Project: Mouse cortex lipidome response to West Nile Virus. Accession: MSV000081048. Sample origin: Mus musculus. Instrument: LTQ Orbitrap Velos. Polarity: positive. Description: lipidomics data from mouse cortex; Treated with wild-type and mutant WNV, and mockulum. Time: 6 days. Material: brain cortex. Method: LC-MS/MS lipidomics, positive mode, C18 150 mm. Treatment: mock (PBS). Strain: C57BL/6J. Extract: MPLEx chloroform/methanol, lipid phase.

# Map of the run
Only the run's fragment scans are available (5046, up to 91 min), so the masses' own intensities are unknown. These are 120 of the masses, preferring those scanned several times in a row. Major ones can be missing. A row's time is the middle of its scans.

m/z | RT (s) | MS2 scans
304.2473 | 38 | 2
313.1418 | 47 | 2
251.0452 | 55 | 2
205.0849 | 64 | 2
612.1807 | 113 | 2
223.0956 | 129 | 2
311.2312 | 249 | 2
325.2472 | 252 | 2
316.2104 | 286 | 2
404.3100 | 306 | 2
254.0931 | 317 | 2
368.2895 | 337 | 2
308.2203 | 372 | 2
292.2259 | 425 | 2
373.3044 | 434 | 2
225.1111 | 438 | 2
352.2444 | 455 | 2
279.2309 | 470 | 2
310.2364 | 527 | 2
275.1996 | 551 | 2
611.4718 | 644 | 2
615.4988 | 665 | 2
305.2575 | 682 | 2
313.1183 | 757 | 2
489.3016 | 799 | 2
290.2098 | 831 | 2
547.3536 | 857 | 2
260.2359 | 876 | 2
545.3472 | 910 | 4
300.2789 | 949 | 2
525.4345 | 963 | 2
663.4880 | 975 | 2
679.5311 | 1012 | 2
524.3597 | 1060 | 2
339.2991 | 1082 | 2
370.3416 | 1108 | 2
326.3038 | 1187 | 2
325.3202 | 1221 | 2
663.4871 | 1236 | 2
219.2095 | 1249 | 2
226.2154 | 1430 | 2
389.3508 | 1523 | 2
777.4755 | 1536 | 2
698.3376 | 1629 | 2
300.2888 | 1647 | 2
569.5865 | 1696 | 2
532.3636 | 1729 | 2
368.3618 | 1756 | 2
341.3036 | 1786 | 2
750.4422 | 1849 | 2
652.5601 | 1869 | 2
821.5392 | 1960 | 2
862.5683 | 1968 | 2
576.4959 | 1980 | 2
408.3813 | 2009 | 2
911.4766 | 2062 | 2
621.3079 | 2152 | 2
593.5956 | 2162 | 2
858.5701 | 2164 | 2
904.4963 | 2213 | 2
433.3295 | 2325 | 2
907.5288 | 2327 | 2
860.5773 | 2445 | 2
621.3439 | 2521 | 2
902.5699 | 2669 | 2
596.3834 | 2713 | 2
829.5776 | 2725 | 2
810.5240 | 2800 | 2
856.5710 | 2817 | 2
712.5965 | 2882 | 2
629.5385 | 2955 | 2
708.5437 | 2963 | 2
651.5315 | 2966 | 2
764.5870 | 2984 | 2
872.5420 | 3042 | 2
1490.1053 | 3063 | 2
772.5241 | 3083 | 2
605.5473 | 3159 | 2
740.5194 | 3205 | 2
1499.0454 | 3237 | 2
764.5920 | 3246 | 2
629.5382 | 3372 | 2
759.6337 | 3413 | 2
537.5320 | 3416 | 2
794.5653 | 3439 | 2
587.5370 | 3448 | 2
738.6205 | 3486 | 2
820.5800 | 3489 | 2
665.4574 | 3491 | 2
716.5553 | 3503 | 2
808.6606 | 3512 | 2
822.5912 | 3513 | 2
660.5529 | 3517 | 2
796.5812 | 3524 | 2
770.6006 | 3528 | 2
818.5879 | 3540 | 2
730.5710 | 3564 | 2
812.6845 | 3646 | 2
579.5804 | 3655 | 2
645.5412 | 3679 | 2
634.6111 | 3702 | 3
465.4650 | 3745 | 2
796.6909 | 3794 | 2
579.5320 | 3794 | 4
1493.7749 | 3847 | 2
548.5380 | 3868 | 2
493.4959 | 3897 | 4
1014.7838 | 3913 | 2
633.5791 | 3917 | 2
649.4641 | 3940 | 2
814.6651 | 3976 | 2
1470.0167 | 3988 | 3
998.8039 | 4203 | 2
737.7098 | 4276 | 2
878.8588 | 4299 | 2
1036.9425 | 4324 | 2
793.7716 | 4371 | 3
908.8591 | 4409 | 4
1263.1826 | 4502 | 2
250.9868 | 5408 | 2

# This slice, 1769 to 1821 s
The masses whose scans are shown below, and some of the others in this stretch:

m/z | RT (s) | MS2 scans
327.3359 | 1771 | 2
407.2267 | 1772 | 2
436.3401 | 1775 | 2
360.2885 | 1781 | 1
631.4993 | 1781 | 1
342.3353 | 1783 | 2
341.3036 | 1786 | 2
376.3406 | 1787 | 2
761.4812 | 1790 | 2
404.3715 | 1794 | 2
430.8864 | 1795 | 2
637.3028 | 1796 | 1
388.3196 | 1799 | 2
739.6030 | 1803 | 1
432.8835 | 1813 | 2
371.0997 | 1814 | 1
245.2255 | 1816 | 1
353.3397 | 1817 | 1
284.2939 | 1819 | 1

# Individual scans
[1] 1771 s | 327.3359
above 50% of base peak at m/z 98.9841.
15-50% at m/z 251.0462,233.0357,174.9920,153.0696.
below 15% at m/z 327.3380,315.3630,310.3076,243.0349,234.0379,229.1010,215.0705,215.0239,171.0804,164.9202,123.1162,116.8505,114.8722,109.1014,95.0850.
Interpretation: Small ions: 123.1162 C9H15+, 109.1014 C8H13+, 95.0850 C7H11+.

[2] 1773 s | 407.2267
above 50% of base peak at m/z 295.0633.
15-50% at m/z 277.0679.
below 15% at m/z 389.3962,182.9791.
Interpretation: The ion is C20H39O4S2+. A better scan would help confirm this. Much of the strong signal is not assigned to this ion.

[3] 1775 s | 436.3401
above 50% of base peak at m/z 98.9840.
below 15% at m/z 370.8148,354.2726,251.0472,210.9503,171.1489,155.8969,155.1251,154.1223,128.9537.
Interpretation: Tentative composition C26H46NO4+. A better scan would help confirm this. Much of the strong signal is not assigned to this ion.

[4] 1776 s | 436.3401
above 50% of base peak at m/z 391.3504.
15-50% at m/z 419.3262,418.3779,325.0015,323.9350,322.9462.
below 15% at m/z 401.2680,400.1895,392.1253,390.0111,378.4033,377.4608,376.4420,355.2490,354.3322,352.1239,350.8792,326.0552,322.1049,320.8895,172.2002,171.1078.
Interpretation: Tentative composition C26H46NO4+. Much of the strong signal is not assigned to this ion.

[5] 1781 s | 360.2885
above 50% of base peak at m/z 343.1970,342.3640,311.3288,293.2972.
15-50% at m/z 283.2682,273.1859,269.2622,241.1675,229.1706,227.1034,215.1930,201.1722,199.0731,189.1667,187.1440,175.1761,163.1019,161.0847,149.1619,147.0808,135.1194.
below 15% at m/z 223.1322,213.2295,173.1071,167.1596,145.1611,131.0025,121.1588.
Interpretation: Tentative composition C23H38NO2+. A better scan would help confirm this. Much of the strong signal is not assigned to this ion.

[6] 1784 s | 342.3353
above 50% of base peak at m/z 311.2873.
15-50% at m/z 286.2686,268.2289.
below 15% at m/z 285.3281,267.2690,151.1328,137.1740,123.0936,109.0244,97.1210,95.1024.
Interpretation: Tentative composition C21H44NO2+. Much of the strong signal is not assigned to this ion.

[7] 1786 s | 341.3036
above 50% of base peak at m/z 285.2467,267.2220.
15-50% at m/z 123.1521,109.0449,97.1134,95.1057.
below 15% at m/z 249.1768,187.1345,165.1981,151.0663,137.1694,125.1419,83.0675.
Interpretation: The ion is C21H41O3+. A better scan would help confirm this. Much of the strong signal is not assigned to this ion.

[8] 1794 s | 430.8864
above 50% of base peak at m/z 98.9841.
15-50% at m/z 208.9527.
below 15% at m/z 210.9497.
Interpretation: Likely inorganic or metal-containing ion.

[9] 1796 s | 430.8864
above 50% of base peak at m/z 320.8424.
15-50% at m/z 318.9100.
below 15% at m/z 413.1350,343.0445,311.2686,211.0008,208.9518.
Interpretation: Likely inorganic or metal-containing ion. A better scan would help confirm this.

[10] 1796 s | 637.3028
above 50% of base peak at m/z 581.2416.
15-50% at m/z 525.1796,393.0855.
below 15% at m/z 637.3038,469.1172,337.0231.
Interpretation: Neutral losses: C4H8 to 581.2416. Candidate ion formulas, none certain: C27H50NaO15+, score 0.33.

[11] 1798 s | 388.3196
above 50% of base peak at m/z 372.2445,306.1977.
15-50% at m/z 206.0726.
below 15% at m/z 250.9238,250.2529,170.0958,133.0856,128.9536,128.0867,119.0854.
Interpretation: Tentative composition C25H42NO2+. A better scan would help confirm this. Much of the strong signal is not assigned to this ion.

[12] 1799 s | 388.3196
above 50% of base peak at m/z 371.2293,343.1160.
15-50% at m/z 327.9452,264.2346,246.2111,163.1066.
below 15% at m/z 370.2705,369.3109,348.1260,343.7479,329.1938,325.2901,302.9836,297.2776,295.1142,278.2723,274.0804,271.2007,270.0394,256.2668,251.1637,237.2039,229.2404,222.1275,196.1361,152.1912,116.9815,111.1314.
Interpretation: Tentative composition C25H42NO2+. A better scan would help confirm this. Much of the strong signal is not assigned to this ion.

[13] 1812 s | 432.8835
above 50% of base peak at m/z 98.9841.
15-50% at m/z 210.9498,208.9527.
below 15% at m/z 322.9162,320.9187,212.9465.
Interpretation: Likely inorganic or metal-containing ion.

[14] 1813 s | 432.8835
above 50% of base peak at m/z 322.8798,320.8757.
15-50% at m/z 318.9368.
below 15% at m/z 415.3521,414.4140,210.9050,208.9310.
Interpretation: Likely inorganic or metal-containing ion. A better scan would help confirm this.

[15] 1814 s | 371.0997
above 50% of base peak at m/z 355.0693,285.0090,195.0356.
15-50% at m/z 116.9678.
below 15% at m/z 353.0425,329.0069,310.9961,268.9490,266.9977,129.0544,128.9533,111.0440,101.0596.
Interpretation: Likely siloxane background ion.

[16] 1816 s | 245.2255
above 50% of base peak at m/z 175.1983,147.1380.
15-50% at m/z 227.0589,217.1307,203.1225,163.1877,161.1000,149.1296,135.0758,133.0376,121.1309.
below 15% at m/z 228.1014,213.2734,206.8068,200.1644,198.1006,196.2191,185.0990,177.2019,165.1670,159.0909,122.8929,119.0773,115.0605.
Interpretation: Tentative composition C18H29+. May be an in-source fragment. Much of the strong signal is not assigned to this ion.

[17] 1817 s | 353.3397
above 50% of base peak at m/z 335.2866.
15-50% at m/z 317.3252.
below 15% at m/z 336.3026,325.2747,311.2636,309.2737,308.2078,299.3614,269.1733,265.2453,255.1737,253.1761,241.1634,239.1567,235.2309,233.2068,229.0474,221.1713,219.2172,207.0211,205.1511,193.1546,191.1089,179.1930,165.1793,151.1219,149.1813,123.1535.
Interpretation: The ion is C23H45O2+. A better scan would help confirm this. Much of the strong signal is not assigned to this ion.

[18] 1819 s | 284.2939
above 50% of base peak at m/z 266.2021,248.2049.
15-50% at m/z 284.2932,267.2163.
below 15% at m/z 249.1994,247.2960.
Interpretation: Tentative composition C18H38NO+. A better scan would help confirm this. Much of the strong signal is not assigned to this ion.

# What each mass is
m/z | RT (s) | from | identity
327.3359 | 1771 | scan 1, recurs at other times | no label (perhaps background, or a peak's tail)
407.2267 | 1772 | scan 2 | probably C20H39O4S2+ (the spectrum may be mixed)
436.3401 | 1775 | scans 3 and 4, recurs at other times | tentatively C26H46NO4+ (the spectrum may be mixed) (perhaps background, or a peak's tail)
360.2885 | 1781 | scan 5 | tentatively C23H38NO2+ (the spectrum may be mixed)
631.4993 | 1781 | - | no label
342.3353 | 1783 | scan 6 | tentatively C21H44NO2+ (the spectrum may be mixed)
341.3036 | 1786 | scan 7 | probably C21H41O3+ (the spectrum may be mixed)
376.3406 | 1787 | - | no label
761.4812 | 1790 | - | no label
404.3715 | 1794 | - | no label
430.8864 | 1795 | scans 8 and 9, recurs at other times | probably an inorganic or metal-containing ion (perhaps background, or a peak's tail)
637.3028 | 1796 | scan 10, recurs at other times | no label (perhaps background, or a peak's tail)
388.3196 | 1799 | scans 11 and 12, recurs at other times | tentatively C25H42NO2+ (the spectrum may be mixed) (perhaps background, or a peak's tail)
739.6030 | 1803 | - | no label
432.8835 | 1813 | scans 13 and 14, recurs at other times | probably an inorganic or metal-containing ion (perhaps background, or a peak's tail)
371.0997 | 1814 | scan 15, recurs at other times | probably a siloxane background ion (perhaps background, or a peak's tail)
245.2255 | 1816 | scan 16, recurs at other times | tentatively C18H29+ (the spectrum may be mixed) (perhaps background, or a peak's tail)
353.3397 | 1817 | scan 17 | probably C23H45O2+ (the spectrum may be mixed)
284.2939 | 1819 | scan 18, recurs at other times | tentatively C18H38NO+ (the spectrum may be mixed) (perhaps background, or a peak's tail)